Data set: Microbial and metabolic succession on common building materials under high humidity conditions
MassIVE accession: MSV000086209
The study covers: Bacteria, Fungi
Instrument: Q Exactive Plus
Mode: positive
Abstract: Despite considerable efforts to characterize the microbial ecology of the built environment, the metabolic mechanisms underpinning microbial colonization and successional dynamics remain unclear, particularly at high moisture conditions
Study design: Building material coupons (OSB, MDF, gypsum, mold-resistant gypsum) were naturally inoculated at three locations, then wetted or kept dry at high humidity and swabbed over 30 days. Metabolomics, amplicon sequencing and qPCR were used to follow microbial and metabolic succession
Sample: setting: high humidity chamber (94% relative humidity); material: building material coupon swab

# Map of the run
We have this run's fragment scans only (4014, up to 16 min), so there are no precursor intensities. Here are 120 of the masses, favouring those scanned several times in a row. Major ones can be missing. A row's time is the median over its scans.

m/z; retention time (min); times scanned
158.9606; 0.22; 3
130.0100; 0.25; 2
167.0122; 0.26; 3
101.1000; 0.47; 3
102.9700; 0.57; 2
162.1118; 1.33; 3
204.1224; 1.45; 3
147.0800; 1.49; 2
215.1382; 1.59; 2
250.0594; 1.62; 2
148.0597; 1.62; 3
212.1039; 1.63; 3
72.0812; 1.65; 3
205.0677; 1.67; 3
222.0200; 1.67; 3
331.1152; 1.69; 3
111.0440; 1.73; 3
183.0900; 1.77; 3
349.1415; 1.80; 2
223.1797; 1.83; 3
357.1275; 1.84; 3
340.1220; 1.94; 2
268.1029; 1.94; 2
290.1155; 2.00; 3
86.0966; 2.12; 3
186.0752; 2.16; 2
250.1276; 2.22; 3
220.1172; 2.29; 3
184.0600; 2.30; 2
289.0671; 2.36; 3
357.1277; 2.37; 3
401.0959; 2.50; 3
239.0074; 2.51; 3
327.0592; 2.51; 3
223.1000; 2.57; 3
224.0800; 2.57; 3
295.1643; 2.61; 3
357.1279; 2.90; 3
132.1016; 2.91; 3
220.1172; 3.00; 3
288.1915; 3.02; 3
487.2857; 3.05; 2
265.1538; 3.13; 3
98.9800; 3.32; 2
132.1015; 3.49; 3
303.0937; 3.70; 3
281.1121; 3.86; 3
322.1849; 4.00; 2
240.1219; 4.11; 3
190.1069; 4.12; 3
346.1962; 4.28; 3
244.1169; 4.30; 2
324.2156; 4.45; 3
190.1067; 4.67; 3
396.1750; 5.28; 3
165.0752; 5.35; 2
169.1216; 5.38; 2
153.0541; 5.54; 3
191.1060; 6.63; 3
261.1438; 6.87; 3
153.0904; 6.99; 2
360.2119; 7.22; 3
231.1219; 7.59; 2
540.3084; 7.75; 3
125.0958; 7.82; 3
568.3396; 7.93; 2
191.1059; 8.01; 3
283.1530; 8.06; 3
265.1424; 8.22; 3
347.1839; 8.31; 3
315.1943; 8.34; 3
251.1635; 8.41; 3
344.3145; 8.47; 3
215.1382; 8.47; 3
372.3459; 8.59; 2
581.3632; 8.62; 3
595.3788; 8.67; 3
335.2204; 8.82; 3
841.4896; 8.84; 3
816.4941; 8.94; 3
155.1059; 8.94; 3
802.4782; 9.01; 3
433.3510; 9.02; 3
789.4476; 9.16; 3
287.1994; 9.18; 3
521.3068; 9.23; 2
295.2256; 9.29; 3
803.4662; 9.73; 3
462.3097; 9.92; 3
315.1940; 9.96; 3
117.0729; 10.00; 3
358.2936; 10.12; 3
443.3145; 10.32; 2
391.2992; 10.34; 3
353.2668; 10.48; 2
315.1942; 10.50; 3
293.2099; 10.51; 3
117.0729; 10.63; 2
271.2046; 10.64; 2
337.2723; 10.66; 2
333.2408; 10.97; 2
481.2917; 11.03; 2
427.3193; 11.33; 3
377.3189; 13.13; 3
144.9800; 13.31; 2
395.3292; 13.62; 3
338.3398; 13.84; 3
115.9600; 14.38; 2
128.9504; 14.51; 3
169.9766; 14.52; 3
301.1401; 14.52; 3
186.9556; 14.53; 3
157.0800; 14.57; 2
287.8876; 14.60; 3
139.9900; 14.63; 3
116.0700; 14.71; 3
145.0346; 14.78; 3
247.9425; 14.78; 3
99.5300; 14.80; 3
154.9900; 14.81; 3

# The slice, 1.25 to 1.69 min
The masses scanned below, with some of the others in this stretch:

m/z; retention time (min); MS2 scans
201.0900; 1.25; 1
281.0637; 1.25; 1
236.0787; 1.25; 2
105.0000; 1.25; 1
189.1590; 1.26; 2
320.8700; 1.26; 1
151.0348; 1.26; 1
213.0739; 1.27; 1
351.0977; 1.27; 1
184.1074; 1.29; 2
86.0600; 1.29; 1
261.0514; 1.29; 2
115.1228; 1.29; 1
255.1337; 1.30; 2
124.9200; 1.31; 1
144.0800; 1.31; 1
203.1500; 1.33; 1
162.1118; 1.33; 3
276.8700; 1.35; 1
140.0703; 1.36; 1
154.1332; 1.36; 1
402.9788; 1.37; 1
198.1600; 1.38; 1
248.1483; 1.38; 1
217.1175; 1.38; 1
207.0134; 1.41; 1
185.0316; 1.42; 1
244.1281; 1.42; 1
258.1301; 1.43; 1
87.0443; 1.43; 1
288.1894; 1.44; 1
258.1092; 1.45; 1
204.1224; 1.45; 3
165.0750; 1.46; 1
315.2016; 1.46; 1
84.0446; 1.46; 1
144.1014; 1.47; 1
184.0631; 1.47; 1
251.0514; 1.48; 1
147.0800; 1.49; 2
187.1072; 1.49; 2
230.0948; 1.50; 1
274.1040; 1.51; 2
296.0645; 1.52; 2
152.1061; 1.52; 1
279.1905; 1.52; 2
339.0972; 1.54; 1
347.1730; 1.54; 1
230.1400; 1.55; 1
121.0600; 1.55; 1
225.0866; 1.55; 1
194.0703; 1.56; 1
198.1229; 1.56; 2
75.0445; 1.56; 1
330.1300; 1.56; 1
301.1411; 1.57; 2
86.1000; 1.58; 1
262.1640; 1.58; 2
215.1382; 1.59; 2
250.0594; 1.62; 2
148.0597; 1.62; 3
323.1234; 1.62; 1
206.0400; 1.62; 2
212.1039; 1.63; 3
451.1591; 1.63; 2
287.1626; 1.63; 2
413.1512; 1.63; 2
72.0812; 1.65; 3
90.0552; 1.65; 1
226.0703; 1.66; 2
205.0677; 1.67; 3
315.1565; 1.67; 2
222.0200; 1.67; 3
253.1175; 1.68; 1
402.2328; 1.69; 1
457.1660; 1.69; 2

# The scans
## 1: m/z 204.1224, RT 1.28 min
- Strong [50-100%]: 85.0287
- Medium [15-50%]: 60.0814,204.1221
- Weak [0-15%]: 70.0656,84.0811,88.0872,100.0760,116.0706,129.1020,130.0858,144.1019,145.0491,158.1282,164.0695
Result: Composition C9H18NO4+; not identified further. Confidence 1.00.
Peak formulas, by exact mass:
204.1221 C9H18NO4+ (precursor)
145.0491 C6H9O4+ loss of C3H9N
144.1019 C7H14NO2+ loss of C2H4O2
116.0706 C5H10NO2+ loss of C4H8O2
85.0287 C4H5O2+ loss of C5H13NO2
84.0811 C5H10N+ loss of C4H8O4
70.0656 C4H8N+ loss of C5H10O4
60.0814 C3H10N+ loss of C6H8O4

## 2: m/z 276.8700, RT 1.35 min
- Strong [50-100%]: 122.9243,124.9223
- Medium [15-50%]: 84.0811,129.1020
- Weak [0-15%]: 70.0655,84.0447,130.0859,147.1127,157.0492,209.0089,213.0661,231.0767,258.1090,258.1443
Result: Reads as inorganic or metal-containing ion. Confidence 0.80.

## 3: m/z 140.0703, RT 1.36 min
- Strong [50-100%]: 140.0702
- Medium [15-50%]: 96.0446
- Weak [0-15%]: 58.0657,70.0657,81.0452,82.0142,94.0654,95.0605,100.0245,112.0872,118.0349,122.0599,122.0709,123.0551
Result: Composition C7H10NO2+; not identified further. Confidence 1.00.
Ranked candidates for C7H9NO2 [M+H]+:
1-(2-hydroxyethyl)pyridin-4-one, O=c1ccn(CCO)cc1, p=0.16
none of these, p=0.84
Peak formulas, by exact mass:
140.0702 C7H10NO2+ (precursor)
122.0599 C7H8NO+ loss of H2O
96.0446 C5H6NO+ loss of C2H4O
94.0654 C6H8N+ loss of CH2O2
70.0657 C4H8N+ loss of C3H2O2

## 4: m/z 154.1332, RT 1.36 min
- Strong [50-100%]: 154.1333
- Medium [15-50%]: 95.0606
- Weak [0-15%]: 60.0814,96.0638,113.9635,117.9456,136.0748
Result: Composition C8H16N3+; not identified further. Confidence 1.00.
Ranked candidates for C8H16N3 [M]+:
2-(1H-imidazol-5-yl)ethyl-trimethylazanium, C[N+](C)(C)CCc1cnc[nH]1, p=0.48
none of these, p=0.52
Peak formulas, by exact mass:
154.1333 C8H16N3+ (precursor)
95.0606 C5H7N2+ loss of C3H9N
60.0814 C3H10N+ loss of C5H6N2

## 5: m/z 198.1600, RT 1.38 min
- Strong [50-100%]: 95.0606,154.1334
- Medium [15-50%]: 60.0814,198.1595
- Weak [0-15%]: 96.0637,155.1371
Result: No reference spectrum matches. Formula candidates: C10H20N3O+ 0.22. By mass alone: 154.1334 C8H16N3+, 95.0606 C5H7N2+.

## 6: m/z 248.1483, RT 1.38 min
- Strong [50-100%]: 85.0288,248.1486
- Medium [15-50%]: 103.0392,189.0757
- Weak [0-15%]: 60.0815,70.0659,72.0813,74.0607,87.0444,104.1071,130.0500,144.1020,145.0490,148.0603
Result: CAR 4:0;O, C11H21NO5, [M+H]+; acylcarnitine by its class-specific fragments. Only the carbons, unsaturation and extra oxygens of the chain are known.
Peak formulas, by exact mass:
248.1486 C11H22NO5+ (precursor)
189.0757 C8H13O5+ loss of C3H9N
148.0603 C5H10NO4+ loss of C6H12O
145.0490 C6H9O4+ loss of C5H13NO
104.1071 C5H14NO+ loss of C6H8O4
103.0392 C4H7O3+ loss of C7H15NO2
87.0444 C4H7O2+ loss of C7H15NO3
85.0288 C4H5O2+ loss of C7H17NO3
74.0607 C3H8NO+ loss of C8H14O4
72.0813 C4H10N+ loss of C7H12O5
60.0815 C3H10N+ loss of C8H12O5

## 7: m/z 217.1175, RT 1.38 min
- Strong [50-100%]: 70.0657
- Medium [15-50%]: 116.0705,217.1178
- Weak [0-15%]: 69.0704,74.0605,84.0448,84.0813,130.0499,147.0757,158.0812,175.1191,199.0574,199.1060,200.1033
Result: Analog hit: H-Pro-Val-OH | CC(C)C(NC(=O)C1CCCN1)C(=O)O | [M+H]+ | delta +1.9793 | +O -CH2. That gives C9H16N2O4 ([M+H]+). Treat the relationship as a lead only.
Peak formulas, by exact mass:
217.1178 C9H17N2O4+ (precursor)
116.0705 C5H10NO2+ loss of C4H7NO2
84.0813 C5H10N+ loss of C4H7NO4
84.0448 C4H6NO+ loss of C5H11NO3
74.0605 C3H8NO+ loss of C6H9NO3
70.0657 C4H8N+ loss of C5H9NO4
69.0704 C5H9+ loss of C4H8N2O4

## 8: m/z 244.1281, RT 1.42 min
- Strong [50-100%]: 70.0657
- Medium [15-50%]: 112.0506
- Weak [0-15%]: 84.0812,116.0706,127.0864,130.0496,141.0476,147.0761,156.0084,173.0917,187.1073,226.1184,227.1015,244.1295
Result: [M+H]+ of C10H17N3O4; probably Pro-Gln, NC(=O)CCC(NC(=O)C1CCCN1)C(=O)O or a near isomer. Confidence 0.85. Likely class: Carboxylic acids and derivatives.
Peak formulas, by exact mass:
244.1295 C10H18N3O4+ (precursor)
227.1015 C10H15N2O4+ loss of NH3
226.1184 C10H16N3O3+ loss of H2O
187.1073 C8H15N2O3+ loss of C2H3NO
173.0917 C7H13N2O3+ loss of C3H5NO
147.0761 C5H11N2O3+ loss of C5H7NO
130.0496 C5H8NO3+ loss of C5H10N2O
127.0864 C6H11N2O+ loss of C4H7NO3
116.0706 C5H10NO2+ loss of C5H8N2O2
112.0506 C4H6N3O+ loss of C6H12O3
84.0812 C5H10N+ loss of C5H8N2O4
70.0657 C4H8N+ loss of C6H10N2O4

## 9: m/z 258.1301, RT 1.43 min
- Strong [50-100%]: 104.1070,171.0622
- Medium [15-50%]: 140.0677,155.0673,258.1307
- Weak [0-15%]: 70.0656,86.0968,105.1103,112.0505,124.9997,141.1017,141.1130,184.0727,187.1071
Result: Tentative composition C10H21NNaO5+. Another ion of the same compound would help confirm this. Confidence 0.74.
Peak formulas, by exact mass:
258.1307 C10H21NNaO5+ (precursor)
171.0622 C6H12NaO4+ loss of C4H9NO
155.0673 C6H12NaO3+ loss of C4H9NO2
140.0677 C5H11NNaO2+ loss of C5H10O3
104.1070 C5H14NO+ loss of C5H7NaO4
86.0968 C5H12N+ loss of C5H9NaO5
70.0656 C4H8N+ loss of C6H13NaO5

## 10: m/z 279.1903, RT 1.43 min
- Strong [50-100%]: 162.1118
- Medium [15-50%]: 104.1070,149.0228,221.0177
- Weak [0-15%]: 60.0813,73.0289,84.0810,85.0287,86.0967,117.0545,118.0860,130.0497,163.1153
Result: Tentative composition C12H27N2O5+. Confidence 0.78.
Peak formulas, by exact mass:
162.1118 C7H16NO3+ loss of C5H11NO2
104.1070 C5H14NO+ loss of C7H13NO4

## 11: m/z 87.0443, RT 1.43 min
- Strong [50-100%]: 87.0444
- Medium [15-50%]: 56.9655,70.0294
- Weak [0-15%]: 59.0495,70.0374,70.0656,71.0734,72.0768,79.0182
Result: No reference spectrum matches. No formula scored well. By mass alone: 59.0495 C3H7O+.

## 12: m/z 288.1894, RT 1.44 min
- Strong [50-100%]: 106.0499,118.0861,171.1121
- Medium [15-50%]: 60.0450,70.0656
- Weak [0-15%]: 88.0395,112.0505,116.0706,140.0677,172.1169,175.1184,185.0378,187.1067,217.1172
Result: Tentative composition C13H26N3O4+. A better scan would help confirm this. Confidence 0.62.
Ranked candidates for C13H25N3O4 [M+H]+:
N1-acetyl,N8-succinylspermidine, CC(=O)NCCCNCCCCNC(=O)CCC(=O)O, p=0.39
N1-succinyl,N8-acetylspermidine, CC(=O)NCCCCNCCCNC(=O)CCC(=O)O, p=0.03
none of these, p=0.58
Peak formulas, by exact mass:
217.1172 C9H17N2O4+ loss of C4H9N
171.1121 C8H15N2O2+ loss of C5H11NO2
118.0861 C5H12NO2+ loss of C8H14N2O2
116.0706 C5H10NO2+ loss of C8H16N2O2
112.0505 C4H6N3O+ loss of C9H20O3
106.0499 C3H8NO3+ loss of C10H18N2O
88.0395 C3H6NO2+
70.0656 C4H8N+
60.0450 C2H6NO+

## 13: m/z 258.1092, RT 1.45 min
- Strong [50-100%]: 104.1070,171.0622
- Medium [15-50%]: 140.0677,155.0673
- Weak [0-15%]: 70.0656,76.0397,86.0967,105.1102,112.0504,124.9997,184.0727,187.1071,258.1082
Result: Composition C8H21NO6P+; not identified further.

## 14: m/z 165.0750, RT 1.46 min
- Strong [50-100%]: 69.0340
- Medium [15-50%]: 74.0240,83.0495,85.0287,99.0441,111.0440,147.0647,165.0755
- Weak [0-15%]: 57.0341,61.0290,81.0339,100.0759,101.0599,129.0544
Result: Composition C6H13O5+; not identified further. Confidence 1.00.
Peak formulas, by exact mass:
165.0755 C6H13O5+ (precursor)
147.0647 C6H11O4+ loss of H2O
129.0544 C6H9O3+ loss of 2 H2O
111.0440 C6H7O2+ loss of 3 H2O
101.0599 C5H9O2+ loss of CH2O2 + H2O
99.0441 C5H7O2+
85.0287 C4H5O2+
83.0495 C5H7O+
81.0339 C5H5O+
69.0340 C4H5O+
61.0290 C2H5O2+ loss of C4H8O3
57.0341 C3H5O+ loss of C3H8O4

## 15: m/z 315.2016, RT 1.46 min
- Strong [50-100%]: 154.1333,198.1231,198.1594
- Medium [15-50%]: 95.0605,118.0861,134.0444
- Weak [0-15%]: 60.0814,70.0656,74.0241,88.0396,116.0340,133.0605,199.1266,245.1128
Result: Tentative composition C14H27N4O4+. Confidence 0.59.
Peak formulas, by exact mass:
198.1594 C10H20N3O+ loss of C4H7NO3
198.1231 C9H16N3O2+ loss of C5H11NO2
154.1333 C8H16N3+ loss of C6H11NO4
134.0444 C4H8NO4+ loss of C10H19N3
133.0605 C4H9N2O3+ loss of C10H18N2O
118.0861 C5H12NO2+ loss of C9H15N3O2
116.0340 C4H6NO3+ loss of C10H21N3O
95.0605 C5H7N2+
88.0396 C3H6NO2+
74.0241 C2H4NO2+
70.0656 C4H8N+
60.0814 C3H10N+

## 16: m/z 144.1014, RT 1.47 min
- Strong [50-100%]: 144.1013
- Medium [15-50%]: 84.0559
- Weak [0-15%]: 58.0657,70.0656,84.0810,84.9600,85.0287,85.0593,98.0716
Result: Composition C7H14NO2+; not identified further. Confidence 0.96.
Peak formulas, by exact mass:
144.1013 C7H14NO2+ (precursor)
85.0287 C4H5O2+ loss of C3H9N
84.0810 C5H10N+ loss of C2H4O2
70.0656 C4H8N+ loss of C3H6O2

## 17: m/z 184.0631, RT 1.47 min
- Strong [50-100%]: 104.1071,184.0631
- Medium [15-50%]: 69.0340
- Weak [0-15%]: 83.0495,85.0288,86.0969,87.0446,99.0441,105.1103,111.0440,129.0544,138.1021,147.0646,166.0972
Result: Tentative composition C5H14NO4S+. Confidence 0.83. Likely class: Organic sulfuric acids and derivatives.
Peak formulas, by exact mass:
184.0631 C5H14NO4S+ (precursor)
104.1071 C5H14NO+ loss of SO3
85.0288 C4H5O2+
83.0495 C5H7O+
69.0340 C4H5O+

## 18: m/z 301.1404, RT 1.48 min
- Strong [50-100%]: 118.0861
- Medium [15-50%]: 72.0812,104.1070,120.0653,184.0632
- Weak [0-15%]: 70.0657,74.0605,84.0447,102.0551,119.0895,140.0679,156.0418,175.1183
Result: Tentative composition C16H22NaO4+. A better scan would help confirm this. Some main peaks are unassigned, so the spectrum may be mixed.

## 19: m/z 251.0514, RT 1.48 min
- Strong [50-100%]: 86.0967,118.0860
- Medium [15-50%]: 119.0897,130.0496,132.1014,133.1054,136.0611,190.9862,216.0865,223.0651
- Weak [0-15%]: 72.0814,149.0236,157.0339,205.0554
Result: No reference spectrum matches. No formula scored well.

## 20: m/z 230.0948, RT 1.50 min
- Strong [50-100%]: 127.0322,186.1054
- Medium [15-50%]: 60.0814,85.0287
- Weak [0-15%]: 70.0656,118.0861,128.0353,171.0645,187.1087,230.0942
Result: C9H15N3O2S, [M+H]+: Ergothioneine or an isomer (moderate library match). c1(CC(C(=O)[O-])[N+](C)(C)C)c[nH]c(=S)[nH]1. Compound class: Organic acids and derivatives / Carboxylic acids and derivatives.
Peak formulas, by exact mass:
230.0942 C9H16N3O2S+ (precursor)
186.1054 C8H16N3S+ loss of CO2
127.0322 C5H7N2S+ loss of C4H9NO2
60.0814 C3H10N+ loss of C6H6N2O2S

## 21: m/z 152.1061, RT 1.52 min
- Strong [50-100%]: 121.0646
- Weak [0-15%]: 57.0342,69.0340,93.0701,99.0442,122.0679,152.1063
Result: Composition C9H14NO+; not identified further. Confidence 0.99.
Peak formulas, by exact mass:
152.1063 C9H14NO+ (precursor)
121.0646 C8H9O+ loss of CH5N
69.0340 C4H5O+ loss of C5H9N

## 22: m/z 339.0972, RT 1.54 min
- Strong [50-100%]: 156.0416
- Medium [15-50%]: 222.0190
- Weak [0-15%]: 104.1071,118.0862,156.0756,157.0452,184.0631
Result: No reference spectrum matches. No formula scored well. By mass alone: 118.0862 C5H12NO2+, 104.1071 C5H14NO+.

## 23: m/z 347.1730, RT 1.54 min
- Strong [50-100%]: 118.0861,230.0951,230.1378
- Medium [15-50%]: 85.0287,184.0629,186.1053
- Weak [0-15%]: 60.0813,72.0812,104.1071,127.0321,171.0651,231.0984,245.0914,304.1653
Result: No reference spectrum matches. No formula scored well. By mass alone: 171.0651 C8H11O4+, 118.0861 C5H12NO2+, 104.1071 C5H14NO+, 85.0287 C4H5O2+, 72.0812 C4H10N+, 60.0813 C3H10N+.

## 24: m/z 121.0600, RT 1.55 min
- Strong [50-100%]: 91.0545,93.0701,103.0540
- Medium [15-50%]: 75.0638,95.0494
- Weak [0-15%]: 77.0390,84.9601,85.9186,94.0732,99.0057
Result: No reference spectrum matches. No formula scored well.

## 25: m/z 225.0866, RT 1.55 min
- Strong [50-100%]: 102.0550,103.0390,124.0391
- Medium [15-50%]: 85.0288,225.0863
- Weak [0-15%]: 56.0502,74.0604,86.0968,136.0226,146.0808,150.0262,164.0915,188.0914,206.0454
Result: Composition C10H13N2O4+; not identified further. Confidence 1.00. Likely class: Carboxylic acids and derivatives.
Peak formulas, by exact mass:
225.0863 C10H13N2O4+ (precursor)
124.0391 C6H6NO2+ loss of C4H7NO2
103.0390 C4H7O3+ loss of C6H6N2O
102.0550 C4H8NO2+ loss of C6H5NO2
85.0288 C4H5O2+ loss of C6H8N2O2
74.0604 C3H8NO+ loss of C7H5NO3
56.0502 C3H6N+ loss of C7H7NO4

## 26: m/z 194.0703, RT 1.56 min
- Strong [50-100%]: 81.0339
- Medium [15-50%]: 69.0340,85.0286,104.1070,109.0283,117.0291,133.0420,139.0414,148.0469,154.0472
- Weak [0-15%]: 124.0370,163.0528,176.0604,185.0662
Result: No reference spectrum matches. No formula scored well. Losses from the precursor: H2O to 176.0604. By mass alone: 85.0286 C4H5O2+, 69.0340 C4H5O+.

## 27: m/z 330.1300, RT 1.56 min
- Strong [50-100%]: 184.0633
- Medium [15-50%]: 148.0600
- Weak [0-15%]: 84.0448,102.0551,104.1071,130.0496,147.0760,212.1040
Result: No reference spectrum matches. No formula scored well. By mass alone: 130.0496 C5H8NO3+, 104.1071 C5H14NO+, 84.0448 C4H6NO+.

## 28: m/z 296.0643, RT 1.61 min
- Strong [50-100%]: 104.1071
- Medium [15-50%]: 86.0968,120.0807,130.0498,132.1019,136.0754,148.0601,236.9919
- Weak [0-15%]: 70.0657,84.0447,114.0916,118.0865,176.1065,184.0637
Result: Glycero-3-phosphocholine, C[N+](C)(C)CCOP(=O)([O-])OCC(O)CO or a close isomer (C8H20NO6P, [M+K]+). Confidence 0.95.
Peak formulas, by exact mass:
236.9919 C5H11KO6P+ loss of C3H9N
136.0754 C8H10NO+
132.1019 C6H14NO2+ loss of C2H6KO4P
130.0498 C5H8NO3+
120.0807 C8H10N+
118.0865 C5H12NO2+ loss of C3H8KO4P
114.0916 C6H12NO+
104.1071 C5H14NO+ loss of C3H6KO5P
86.0968 C5H12N+
84.0447 C4H6NO+
70.0657 C4H8N+

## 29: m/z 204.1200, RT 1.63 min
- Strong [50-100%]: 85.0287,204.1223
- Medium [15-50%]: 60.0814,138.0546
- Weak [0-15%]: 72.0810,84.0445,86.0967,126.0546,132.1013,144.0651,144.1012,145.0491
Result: Composition C9H18NO4+; not identified further. Confidence 0.92.
Peak formulas, by exact mass:
204.1223 C9H18NO4+ (precursor)
145.0491 C6H9O4+ loss of C3H9N
144.1012 C7H14NO2+ loss of C2H4O2
144.0651 C6H10NO3+ loss of C3H8O
138.0546 C7H8NO2+
132.1013 C6H14NO2+ loss of C3H4O2
126.0546 C6H8NO2+
86.0967 C5H12N+ loss of C4H6O4
85.0287 C4H5O2+ loss of C5H13NO2
72.0810 C4H10N+ loss of C5H8O4
60.0814 C3H10N+ loss of C6H8O4

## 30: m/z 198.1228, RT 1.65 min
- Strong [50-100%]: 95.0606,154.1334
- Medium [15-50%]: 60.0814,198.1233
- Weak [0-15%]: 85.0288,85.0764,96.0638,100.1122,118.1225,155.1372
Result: Tentatively Hercynine, C[N+](C)(C)C(Cc1cnc[nH]1)C(=O)[O-] (C9H15N3O2, [M+H]+). Confidence 0.70. Likely class: Carboxylic acids and derivatives.
Ranked candidates for C9H15N3O2 [M+H]+:
Hercynine, C[N+](C)(C)C(Cc1cnc[nH]1)C(=O)[O-], p=0.70
none of these, p=0.30
Peak formulas, by exact mass:
198.1233 C9H16N3O2+ (precursor)
154.1334 C8H16N3+ loss of CO2
100.1122 C6H14N+ loss of C3H2N2O2
95.0606 C5H7N2+ loss of C4H9NO2
85.0288 C4H5O2+ loss of C5H11N3
60.0814 C3H10N+ loss of C6H6N2O2

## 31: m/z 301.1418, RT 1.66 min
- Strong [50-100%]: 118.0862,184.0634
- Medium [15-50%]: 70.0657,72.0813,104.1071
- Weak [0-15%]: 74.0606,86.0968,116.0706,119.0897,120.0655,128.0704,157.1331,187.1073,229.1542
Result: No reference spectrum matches. No formula scored well. By mass alone: 128.0704 C6H10NO2+, 120.0655 C4H10NO3+, 118.0862 C5H12NO2+, 116.0706 C5H10NO2+, 104.1071 C5H14NO+, 86.0968 C5H12N+, 72.0813 C4H10N+, 70.0657 C4H8N+.

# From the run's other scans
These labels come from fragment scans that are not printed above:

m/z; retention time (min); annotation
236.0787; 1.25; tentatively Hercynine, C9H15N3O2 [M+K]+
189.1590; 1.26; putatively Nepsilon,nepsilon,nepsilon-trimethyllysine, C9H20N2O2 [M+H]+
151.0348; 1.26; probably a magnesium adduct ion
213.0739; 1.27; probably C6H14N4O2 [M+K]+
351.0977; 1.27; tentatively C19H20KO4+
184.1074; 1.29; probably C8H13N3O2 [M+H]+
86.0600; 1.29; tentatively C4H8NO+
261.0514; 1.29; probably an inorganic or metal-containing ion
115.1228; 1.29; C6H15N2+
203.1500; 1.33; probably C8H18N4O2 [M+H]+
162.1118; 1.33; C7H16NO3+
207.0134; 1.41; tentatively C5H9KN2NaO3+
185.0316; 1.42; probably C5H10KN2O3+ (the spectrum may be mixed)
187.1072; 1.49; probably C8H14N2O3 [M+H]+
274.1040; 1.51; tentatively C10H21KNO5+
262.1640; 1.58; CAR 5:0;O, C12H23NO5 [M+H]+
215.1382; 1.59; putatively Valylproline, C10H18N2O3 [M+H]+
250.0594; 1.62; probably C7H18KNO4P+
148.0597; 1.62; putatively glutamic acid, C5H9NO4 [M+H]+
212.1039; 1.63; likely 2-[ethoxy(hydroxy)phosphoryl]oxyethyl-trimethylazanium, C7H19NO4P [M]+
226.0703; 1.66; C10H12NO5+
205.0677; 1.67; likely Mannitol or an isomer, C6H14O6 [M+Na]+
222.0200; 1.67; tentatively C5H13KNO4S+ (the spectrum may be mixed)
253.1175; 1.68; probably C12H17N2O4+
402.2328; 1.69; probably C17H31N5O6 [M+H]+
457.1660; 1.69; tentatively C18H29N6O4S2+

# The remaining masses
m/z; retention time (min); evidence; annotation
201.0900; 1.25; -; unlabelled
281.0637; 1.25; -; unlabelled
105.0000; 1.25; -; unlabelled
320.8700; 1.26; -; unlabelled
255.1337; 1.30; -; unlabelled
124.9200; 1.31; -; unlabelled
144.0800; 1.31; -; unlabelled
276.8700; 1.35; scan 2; probably an inorganic or metal-containing ion
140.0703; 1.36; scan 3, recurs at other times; C7H10NO2+ (perhaps background, or a peak's tail)
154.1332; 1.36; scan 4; C8H16N3+
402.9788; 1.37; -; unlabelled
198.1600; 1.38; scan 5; unlabelled
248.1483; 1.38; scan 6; CAR 4:0;O, C11H21NO5 [M+H]+
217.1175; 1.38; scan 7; probably C9H16N2O4 [M+H]+
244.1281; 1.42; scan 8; likely Pro-Gln or an isomer, C10H17N3O4 [M+H]+
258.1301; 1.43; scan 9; tentatively C10H21NNaO5+
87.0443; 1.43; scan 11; unlabelled
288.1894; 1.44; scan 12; tentatively C13H26N3O4+
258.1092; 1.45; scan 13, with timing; probably [M+H]+ of the molecule that gives 296.0645 (Glycero-3-phosphocholine or an isomer)
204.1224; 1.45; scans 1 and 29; C9H18NO4+
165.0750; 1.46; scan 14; C6H13O5+
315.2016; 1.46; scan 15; tentatively C14H27N4O4+
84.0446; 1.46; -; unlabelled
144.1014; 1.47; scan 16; C7H14NO2+
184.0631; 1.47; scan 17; tentatively C5H14NO4S+
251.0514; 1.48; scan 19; unlabelled
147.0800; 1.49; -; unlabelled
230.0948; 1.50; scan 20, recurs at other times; tentatively Ergothioneine or an isomer, C9H15N3O2S [M+H]+ (perhaps background, or a peak's tail)
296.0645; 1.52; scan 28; Glycero-3-phosphocholine or an isomer, C8H20NO6P [M+K]+
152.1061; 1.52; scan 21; C9H14NO+
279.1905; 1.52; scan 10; tentatively C12H27N2O5+
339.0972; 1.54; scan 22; unlabelled
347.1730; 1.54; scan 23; unlabelled
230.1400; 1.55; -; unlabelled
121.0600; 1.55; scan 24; unlabelled
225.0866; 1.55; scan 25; C10H13N2O4+
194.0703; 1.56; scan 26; unlabelled
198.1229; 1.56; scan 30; tentatively Hercynine, C9H15N3O2 [M+H]+
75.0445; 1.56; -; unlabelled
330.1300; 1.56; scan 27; unlabelled
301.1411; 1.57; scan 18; tentatively C16H22NaO4+ (the spectrum may be mixed)
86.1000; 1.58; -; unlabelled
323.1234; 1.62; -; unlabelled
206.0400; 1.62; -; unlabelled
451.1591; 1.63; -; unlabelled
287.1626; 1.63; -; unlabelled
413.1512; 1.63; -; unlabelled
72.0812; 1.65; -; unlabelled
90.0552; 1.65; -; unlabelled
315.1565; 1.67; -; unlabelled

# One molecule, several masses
- At 1.52 min, 2 masses probably come from one molecule, Glycero-3-phosphocholine or an isomer (C8H20NO6P): 296.0645 [M+K]+ and 258.1092 [M+H]+.